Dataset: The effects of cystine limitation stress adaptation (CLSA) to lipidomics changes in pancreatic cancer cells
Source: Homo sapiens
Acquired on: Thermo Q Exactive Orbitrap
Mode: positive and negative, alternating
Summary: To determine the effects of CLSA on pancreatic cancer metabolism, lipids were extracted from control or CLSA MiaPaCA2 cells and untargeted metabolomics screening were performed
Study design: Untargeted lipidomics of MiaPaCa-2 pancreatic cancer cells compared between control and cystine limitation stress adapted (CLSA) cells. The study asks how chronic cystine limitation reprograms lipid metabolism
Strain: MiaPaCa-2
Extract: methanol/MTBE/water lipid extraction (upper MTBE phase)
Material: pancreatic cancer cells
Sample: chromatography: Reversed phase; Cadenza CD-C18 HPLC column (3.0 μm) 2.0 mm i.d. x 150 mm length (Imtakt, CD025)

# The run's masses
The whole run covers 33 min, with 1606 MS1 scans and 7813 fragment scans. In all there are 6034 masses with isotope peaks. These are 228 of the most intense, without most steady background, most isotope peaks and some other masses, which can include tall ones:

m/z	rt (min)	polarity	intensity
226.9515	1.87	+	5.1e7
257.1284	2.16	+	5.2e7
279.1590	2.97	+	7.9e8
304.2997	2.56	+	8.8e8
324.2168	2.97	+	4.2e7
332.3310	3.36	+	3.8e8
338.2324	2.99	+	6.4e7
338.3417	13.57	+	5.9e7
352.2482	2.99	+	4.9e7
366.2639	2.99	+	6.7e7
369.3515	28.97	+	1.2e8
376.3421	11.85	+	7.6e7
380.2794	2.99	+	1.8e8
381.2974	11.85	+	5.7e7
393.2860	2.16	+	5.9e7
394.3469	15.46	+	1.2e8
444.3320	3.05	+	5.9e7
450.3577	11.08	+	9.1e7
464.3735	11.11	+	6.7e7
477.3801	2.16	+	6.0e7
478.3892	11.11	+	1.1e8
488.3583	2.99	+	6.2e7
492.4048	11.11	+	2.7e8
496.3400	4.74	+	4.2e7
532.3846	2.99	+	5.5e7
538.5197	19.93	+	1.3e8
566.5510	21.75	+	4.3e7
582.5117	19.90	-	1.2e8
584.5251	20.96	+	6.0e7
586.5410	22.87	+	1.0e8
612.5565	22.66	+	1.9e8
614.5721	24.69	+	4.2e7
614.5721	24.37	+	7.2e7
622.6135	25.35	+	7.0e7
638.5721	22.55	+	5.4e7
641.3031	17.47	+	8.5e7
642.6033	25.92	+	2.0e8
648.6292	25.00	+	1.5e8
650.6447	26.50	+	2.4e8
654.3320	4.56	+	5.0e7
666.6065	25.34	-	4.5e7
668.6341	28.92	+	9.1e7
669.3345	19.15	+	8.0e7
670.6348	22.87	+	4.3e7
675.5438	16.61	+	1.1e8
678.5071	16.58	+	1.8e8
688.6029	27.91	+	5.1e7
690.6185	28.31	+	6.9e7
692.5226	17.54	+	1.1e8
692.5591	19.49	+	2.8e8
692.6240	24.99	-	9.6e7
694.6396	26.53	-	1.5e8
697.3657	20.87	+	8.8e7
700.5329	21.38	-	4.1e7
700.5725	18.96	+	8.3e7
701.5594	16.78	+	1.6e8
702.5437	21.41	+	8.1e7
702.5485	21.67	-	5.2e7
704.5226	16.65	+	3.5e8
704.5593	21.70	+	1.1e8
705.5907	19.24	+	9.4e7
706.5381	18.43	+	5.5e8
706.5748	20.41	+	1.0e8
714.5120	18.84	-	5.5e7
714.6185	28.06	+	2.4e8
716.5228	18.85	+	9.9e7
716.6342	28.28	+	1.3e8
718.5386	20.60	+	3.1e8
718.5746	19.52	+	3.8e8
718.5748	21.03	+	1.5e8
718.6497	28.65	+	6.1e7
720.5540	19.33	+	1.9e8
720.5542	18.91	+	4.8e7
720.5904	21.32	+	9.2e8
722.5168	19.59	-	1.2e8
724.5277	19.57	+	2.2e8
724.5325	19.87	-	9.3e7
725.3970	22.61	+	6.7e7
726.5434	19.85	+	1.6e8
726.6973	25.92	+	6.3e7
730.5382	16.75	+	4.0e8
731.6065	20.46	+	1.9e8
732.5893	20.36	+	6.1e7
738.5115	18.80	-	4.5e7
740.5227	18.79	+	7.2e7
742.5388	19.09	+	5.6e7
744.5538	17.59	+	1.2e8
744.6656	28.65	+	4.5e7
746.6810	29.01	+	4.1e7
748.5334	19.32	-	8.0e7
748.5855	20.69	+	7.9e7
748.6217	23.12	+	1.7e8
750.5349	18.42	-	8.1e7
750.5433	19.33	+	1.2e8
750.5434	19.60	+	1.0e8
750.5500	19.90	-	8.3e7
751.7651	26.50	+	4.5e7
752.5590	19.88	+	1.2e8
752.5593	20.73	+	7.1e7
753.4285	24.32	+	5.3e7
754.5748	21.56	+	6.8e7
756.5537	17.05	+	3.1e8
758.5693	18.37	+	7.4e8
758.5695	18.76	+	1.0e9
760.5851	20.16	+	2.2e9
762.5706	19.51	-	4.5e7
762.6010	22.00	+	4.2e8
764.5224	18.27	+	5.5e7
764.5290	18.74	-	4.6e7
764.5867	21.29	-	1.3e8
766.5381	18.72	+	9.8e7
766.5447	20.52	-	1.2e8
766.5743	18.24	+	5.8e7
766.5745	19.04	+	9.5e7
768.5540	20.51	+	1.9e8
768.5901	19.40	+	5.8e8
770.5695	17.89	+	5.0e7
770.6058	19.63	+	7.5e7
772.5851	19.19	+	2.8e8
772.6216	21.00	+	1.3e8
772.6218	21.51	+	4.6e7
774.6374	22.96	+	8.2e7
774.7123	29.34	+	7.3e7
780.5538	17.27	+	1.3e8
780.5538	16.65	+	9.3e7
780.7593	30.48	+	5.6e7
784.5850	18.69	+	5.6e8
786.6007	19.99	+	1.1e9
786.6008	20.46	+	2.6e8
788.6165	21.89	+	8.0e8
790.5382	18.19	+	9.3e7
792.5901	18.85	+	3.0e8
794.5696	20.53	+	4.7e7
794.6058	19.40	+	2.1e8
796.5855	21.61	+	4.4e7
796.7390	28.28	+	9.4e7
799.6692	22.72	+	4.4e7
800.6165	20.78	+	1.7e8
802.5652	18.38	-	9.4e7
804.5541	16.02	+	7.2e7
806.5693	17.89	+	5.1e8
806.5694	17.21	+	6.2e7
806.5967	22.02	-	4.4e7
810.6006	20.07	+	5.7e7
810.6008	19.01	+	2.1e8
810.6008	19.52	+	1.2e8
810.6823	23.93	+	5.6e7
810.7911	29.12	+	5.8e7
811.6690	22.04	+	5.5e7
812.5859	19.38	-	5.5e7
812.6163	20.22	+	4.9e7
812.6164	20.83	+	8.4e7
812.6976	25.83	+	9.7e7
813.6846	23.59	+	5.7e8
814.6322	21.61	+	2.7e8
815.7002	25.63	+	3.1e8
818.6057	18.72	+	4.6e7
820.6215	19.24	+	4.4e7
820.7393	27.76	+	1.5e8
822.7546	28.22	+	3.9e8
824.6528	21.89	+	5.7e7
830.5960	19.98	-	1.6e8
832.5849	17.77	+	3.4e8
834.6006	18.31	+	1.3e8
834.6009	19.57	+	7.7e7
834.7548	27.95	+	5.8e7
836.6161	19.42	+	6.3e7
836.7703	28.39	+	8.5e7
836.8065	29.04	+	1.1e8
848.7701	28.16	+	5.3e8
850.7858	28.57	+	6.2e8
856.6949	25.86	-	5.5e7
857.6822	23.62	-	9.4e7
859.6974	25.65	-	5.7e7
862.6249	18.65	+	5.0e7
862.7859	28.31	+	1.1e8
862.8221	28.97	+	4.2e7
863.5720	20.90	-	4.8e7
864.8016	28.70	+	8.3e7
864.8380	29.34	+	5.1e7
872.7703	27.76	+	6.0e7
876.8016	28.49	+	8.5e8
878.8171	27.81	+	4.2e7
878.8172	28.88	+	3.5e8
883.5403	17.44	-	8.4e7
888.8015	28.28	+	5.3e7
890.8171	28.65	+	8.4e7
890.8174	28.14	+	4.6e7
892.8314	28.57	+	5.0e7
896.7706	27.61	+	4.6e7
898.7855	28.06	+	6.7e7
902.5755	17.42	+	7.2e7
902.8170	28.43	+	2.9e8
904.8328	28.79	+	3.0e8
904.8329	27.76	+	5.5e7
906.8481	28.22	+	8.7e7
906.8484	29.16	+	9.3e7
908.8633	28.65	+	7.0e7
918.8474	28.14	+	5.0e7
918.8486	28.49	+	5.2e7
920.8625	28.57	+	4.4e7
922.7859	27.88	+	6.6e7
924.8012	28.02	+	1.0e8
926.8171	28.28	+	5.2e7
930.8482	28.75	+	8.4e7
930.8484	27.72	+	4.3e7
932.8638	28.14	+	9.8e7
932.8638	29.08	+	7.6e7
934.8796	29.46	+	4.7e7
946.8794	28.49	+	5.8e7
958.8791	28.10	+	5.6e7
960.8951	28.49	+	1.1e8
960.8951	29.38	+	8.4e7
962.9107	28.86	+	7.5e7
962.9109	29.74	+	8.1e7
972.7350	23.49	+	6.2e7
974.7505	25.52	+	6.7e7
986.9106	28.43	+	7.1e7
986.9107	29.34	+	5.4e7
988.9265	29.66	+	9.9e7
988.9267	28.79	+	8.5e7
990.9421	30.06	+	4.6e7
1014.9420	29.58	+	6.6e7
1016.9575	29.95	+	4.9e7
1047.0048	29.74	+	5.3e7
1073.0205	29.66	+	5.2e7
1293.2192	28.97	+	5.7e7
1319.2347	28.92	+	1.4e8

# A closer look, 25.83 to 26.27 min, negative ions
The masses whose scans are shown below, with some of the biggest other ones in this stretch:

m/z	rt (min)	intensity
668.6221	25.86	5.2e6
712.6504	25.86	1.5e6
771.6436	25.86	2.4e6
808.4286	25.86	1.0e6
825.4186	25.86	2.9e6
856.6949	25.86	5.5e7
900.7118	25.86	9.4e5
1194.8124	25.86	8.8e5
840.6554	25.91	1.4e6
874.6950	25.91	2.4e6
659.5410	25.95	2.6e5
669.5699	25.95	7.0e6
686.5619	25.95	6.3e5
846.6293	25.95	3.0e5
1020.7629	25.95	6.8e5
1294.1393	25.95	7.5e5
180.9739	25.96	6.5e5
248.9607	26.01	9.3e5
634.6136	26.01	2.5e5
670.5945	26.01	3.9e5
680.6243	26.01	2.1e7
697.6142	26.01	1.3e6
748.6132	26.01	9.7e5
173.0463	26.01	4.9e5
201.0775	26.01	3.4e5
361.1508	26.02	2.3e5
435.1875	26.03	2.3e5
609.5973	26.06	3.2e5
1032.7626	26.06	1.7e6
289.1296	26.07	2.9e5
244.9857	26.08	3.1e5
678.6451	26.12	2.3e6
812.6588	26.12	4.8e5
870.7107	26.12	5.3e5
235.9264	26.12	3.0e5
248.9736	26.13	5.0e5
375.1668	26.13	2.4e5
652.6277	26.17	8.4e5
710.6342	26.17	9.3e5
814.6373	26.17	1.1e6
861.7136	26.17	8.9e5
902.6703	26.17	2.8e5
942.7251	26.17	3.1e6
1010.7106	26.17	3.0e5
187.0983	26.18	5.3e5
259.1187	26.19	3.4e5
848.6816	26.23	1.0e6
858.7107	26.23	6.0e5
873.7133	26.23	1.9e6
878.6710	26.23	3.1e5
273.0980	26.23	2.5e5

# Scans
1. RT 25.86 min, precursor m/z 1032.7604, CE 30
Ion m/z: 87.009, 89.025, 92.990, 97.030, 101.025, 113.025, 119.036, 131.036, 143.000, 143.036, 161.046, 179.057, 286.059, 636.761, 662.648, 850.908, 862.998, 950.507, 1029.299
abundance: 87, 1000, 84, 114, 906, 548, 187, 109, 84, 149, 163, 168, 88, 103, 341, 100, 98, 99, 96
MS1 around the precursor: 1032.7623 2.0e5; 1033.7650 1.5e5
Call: By mass alone: 89.025 C3H5O3-, 87.009 C3H3O3-. No confident formula. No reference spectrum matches.

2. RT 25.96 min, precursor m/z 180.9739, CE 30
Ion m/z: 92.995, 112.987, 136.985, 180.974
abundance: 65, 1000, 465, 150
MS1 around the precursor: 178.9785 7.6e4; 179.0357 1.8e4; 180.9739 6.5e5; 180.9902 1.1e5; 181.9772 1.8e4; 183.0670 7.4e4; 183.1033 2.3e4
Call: Likely inorganic or metal-containing ion.

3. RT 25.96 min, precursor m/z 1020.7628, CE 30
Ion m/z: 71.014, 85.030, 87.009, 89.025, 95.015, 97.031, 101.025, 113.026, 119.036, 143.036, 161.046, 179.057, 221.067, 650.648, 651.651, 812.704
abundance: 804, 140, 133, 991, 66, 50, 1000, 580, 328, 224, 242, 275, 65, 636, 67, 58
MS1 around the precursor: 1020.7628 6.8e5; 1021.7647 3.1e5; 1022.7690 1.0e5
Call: By mass alone: 89.025 C3H5O3-, 87.009 C3H3O3-, 85.030 C4H5O2-, 71.014 C3H3O2-. No confident formula. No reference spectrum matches.

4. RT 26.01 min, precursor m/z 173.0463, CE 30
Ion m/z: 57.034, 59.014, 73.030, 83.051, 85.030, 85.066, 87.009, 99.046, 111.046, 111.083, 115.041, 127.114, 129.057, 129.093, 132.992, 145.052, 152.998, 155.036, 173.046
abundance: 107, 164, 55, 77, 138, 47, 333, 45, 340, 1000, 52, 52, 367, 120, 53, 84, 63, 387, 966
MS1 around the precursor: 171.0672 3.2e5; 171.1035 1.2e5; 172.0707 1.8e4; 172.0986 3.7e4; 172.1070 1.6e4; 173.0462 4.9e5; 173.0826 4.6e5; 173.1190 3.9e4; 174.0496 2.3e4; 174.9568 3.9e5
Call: Composition C7H9O5-; not identified further. The spectrum may be mixed.
Peak assignments: 173.046: precursor | 155.036: C7H7O4- (loss of H2O) | 145.052: C6H9O4- (loss of CO) | 129.057: C6H9O3- (loss of CO2) | 115.041: C5H7O3- (loss of C2H2O2) | 111.046: C6H7O2- (loss of CH2O3) | 99.046: C5H7O2- (loss of C2H2O3) | 87.009: C3H3O3- (loss of C4H6O2) | 85.066: C5H9O- (loss of C2O4) | 85.030: C4H5O2- (loss of C3H4O3) | 83.051: C5H7O- (loss of C2H2O4) | 73.030: C3H5O2- | 59.014: C2H3O2- | 57.034: C3H5O-

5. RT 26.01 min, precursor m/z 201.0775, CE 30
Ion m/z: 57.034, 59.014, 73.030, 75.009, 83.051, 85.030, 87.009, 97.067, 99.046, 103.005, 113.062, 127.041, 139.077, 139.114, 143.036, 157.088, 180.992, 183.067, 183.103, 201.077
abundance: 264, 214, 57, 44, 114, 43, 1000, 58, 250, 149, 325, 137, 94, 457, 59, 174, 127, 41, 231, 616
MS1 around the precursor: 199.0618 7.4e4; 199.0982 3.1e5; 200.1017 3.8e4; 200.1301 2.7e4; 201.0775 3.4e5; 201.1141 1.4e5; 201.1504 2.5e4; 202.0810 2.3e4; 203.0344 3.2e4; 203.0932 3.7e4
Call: Tentative composition C9H13O5-.
Peak assignments: 201.077: precursor | 183.067: C9H11O4- (loss of H2O) | 157.088: C8H13O3- (loss of CO2) | 143.036: C6H7O4- (loss of C3H6O) | 139.077: C8H11O2- (loss of CH2O3) | 127.041: C6H7O3- (loss of C3H6O2) | 103.005: C3H3O4- (loss of C6H10O) | 99.046: C5H7O2- | 97.067: C6H9O- | 87.009: C3H3O3- | 85.030: C4H5O2- | 83.051: C5H7O- | 75.009: C2H3O3- | 73.030: C3H5O2- | 59.014: C2H3O2- | 57.034: C3H5O-

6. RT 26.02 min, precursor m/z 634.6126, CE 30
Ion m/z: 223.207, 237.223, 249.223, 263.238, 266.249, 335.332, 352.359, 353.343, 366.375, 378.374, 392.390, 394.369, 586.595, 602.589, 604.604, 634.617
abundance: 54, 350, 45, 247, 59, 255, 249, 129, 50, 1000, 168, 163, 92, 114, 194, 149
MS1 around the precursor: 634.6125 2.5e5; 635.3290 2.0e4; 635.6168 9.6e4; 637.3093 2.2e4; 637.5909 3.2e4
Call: Ion C41H80NO3-, likely [M-H]- of C41H81NO3; structure open.
Peak assignments: 634.617: precursor | 604.604: C40H78NO2- (loss of CH2O) | 602.589: C40H76NO2- (loss of CH4O) | 586.595: C40H76NO- (loss of CH4O2) | 394.369: C25H48NO2- | 392.390: C26H50NO- | 378.374: C25H48NO- | 366.375: C24H48NO- | 353.343: C23H45O2- | 352.359: C23H46NO- | 335.332: C23H43O- | 266.249: C17H32NO- | 263.238: C18H31O- | 249.223: C17H29O- | 237.223: C16H29O- | 223.207: C15H27O-

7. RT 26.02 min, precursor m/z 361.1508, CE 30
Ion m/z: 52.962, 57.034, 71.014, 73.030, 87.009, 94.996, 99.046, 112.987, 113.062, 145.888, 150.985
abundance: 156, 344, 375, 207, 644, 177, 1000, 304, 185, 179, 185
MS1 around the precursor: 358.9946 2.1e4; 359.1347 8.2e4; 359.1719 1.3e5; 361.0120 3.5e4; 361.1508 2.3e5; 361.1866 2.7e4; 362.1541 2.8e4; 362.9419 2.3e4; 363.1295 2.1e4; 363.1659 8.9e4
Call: By mass alone: 113.062 C6H9O2-, 87.009 C3H3O3-, 73.030 C3H5O2-, 71.014 C3H3O2-, 57.034 C3H5O-. No confident formula. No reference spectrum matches.

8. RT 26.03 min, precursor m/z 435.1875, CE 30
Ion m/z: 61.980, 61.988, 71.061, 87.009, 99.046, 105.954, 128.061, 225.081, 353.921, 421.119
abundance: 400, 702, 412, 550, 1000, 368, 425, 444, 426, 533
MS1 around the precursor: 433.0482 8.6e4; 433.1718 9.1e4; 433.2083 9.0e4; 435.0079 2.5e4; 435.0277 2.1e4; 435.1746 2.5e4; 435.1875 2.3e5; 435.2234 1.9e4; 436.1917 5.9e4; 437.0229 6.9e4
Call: Tentative composition C19H31O11-. Another ion of the same compound would help confirm this. Some main peaks are unassigned, so the spectrum may be mixed.

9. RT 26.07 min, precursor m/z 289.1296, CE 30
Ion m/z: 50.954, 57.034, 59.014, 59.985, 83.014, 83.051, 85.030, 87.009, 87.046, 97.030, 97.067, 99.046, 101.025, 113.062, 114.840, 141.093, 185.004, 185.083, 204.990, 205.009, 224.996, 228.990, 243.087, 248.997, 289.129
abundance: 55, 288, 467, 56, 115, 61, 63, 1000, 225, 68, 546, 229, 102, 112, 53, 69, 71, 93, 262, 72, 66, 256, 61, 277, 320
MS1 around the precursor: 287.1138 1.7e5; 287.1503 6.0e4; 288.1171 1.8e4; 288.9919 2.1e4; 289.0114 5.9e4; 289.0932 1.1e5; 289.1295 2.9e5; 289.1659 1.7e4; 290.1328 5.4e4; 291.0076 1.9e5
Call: Tentative composition C13H21O7-.
Peak assignments: 289.129: precursor | 243.087: C11H15O6- (loss of C2H6O) | 185.083: C9H13O4- | 141.093: C8H13O2- | 101.025: C4H5O3- | 99.046: C5H7O2- | 97.067: C6H9O- | 97.030: C5H5O2- | 87.046: C4H7O2- | 87.009: C3H3O3- | 85.030: C4H5O2- | 83.051: C5H7O- | 83.014: C4H3O2- | 59.014: C2H3O2- | 57.034: C3H5O-

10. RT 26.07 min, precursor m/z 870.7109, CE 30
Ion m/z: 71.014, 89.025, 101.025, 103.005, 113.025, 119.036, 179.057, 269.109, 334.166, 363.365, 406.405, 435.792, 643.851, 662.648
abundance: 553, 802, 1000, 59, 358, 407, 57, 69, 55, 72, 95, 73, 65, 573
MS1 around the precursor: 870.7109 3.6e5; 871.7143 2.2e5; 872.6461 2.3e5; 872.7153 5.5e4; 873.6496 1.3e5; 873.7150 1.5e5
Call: By mass alone: 89.025 C3H5O3-, 71.014 C3H3O2-. No confident formula. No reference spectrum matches.

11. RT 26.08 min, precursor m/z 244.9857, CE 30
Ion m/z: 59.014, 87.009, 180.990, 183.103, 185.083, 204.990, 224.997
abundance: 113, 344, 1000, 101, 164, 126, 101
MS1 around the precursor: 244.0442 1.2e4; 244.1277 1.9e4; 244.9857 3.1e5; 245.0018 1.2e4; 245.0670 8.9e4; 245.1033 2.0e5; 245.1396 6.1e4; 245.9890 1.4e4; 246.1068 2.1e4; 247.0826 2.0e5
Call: Tentative formulas, best first: C8H6O7P-, score 0.55. The first would be C8H7O7P as [M-H]-. Under C8H6O7P-: assigned ions: 87.009 C3H3O3-, 59.014 C2H3O2-. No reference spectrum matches. The spectrum may be mixed.

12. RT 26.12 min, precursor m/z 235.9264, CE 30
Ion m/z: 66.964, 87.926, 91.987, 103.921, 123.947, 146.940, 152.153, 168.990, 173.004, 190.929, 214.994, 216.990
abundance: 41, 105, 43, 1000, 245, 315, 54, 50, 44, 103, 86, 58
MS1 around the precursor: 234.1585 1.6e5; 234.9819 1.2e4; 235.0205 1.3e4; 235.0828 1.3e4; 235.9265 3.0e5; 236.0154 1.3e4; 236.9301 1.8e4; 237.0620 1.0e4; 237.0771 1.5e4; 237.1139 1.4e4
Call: Likely inorganic or metal-containing ion.

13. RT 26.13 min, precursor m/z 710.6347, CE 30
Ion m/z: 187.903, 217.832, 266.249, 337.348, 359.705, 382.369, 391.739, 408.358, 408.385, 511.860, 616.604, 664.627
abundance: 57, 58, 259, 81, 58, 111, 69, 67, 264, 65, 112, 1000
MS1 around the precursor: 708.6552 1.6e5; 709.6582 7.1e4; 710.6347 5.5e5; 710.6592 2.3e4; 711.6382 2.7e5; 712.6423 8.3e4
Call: Composition C43H84NO6-; not identified further.
Peak assignments: 664.627: C42H82NO4- (loss of CH2O2) | 616.604: C41H78NO2- (loss of C2H6O4) | 408.385: C26H50NO2- | 382.369: C24H48NO2- | 337.348: C23H45O- | 266.249: C17H32NO-

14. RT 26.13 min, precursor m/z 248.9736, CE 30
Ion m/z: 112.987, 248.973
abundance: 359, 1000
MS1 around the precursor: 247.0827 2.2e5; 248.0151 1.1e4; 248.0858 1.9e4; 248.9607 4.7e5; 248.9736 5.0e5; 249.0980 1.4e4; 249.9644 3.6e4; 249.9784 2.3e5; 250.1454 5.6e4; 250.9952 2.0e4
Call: Likely inorganic or metal-containing ion.

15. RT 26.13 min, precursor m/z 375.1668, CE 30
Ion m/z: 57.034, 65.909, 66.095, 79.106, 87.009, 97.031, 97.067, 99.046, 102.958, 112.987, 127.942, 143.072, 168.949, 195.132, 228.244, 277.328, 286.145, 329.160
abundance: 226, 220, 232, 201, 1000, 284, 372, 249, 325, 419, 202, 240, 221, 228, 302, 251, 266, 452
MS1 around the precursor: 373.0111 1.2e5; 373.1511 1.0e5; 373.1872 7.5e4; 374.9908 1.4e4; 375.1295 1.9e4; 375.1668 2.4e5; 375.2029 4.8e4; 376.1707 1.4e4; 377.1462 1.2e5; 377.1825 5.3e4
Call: Tentative composition C17H27O9-.

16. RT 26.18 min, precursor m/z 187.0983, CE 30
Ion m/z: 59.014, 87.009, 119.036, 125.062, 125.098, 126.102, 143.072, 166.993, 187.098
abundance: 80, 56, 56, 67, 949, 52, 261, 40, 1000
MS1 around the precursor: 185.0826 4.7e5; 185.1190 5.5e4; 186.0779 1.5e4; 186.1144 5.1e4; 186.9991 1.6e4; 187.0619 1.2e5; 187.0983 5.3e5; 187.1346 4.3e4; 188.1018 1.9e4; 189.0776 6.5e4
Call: Ion C9H15O4-, likely [M-H]- of C9H16O4; structure open.
Peak assignments: 187.098: precursor | 143.072: C7H11O3- (loss of C2H4O) | 125.098: C8H13O- (loss of CH2O3) | 125.062: C7H9O2- (loss of C2H6O2) | 119.036: C4H7O4- (loss of C5H8) | 87.009: C3H3O3- | 59.014: C2H3O2-
Candidates for C9H16O4 [M-H]-, with the chance of each: Azelaic acid, O=C(O)CCCCCCCC(=O)O 0.17 | Aspinonene, CC(O)C=CC(O)(CO)C1OC1C 0.04 | none of these 0.79

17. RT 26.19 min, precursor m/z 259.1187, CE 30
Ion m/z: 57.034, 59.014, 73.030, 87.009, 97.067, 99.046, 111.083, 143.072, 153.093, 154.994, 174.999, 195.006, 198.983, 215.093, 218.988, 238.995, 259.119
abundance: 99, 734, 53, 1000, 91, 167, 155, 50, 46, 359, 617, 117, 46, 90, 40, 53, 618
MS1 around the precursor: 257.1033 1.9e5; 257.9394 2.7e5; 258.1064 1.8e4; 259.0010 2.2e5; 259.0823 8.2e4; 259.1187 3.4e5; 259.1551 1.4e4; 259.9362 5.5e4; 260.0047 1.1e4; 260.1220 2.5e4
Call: Tentative composition C12H19O6-.
Peak assignments: 259.119: precursor | 215.093: C10H15O5- (loss of C2H4O) | 153.093: C9H13O2- | 143.072: C7H11O3- | 111.083: C7H11O- | 99.046: C5H7O2- | 97.067: C6H9O- | 87.009: C3H3O3- | 73.030: C3H5O2- | 59.014: C2H3O2- | 57.034: C3H5O-

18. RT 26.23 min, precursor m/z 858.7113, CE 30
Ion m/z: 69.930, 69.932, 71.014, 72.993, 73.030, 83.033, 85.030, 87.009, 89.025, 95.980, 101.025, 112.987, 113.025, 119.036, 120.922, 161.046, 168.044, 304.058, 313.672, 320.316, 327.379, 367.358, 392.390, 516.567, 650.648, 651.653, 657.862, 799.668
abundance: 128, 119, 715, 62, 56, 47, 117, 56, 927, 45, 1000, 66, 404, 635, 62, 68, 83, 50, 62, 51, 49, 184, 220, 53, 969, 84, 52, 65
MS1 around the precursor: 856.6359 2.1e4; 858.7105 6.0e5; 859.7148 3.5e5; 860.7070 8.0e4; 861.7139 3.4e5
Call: By mass alone: 89.025 C3H5O3-, 87.009 C3H3O3-, 85.030 C4H5O2-, 73.030 C3H5O2-, 72.993 C2HO3-, 71.014 C3H3O2-. No confident formula. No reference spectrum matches.

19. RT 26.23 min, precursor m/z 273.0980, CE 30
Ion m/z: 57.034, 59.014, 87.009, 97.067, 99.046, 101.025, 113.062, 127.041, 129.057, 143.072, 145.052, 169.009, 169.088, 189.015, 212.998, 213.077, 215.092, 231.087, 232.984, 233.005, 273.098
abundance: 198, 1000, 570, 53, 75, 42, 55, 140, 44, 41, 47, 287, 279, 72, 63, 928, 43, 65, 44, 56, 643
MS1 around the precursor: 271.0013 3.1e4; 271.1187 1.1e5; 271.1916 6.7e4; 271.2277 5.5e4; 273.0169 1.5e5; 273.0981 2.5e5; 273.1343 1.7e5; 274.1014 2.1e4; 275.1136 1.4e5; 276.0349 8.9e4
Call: Composition C12H17O7-; not identified further.
Peak assignments: 273.098: precursor | 231.087: C10H15O6- (loss of C2H2O) | 215.092: C10H15O5- (loss of C2H2O2) | 213.077: C10H13O5- (loss of C2H4O2) | 169.088: C9H13O3- | 145.052: C6H9O4- | 143.072: C7H11O3- | 129.057: C6H9O3- | 127.041: C6H7O3- | 113.062: C6H9O2- | 101.025: C4H5O3- | 99.046: C5H7O2- | 97.067: C6H9O- | 87.009: C3H3O3- | 59.014: C2H3O2- | 57.034: C3H5O-

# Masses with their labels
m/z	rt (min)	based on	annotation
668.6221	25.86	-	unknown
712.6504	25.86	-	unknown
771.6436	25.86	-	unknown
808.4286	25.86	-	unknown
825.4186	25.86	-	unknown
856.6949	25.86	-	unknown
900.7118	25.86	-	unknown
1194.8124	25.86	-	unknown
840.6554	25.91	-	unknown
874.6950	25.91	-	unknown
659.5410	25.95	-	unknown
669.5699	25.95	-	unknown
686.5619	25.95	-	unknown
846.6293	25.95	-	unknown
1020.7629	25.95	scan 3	unknown
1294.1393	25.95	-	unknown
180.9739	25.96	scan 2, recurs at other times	probably an inorganic or metal-containing ion (perhaps background, or a peak's tail)
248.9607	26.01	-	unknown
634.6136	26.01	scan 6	probably C41H81NO3 [M-H]-
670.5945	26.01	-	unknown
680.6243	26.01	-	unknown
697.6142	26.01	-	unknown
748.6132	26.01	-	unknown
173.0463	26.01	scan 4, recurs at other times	C7H9O5- (the spectrum may be mixed) (perhaps background, or a peak's tail)
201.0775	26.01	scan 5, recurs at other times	tentatively C9H13O5- (perhaps background, or a peak's tail)
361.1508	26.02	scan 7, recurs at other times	unknown (perhaps background, or a peak's tail)
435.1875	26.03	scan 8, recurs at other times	tentatively C19H31O11- (the spectrum may be mixed) (perhaps background, or a peak's tail)
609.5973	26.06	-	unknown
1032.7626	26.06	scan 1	unknown
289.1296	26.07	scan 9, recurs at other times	tentatively C13H21O7- (perhaps background, or a peak's tail)
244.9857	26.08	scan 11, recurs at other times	unknown (perhaps background, or a peak's tail)
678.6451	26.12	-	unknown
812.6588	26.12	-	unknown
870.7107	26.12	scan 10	unknown
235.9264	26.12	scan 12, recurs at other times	probably an inorganic or metal-containing ion (perhaps background, or a peak's tail)
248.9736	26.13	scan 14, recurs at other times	probably an inorganic or metal-containing ion (perhaps background, or a peak's tail)
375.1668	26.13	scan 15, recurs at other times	tentatively C17H27O9- (perhaps background, or a peak's tail)
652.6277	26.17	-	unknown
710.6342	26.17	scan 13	C43H84NO6-
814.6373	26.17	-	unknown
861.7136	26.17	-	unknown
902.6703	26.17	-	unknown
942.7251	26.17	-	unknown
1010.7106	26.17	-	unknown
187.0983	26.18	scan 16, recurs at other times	probably C9H16O4 [M-H]- (perhaps background, or a peak's tail)
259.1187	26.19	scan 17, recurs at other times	tentatively C12H19O6- (perhaps background, or a peak's tail)
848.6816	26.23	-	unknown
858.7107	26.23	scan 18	unknown
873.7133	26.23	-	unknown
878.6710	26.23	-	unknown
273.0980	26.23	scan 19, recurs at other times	C12H17O7- (perhaps background, or a peak's tail)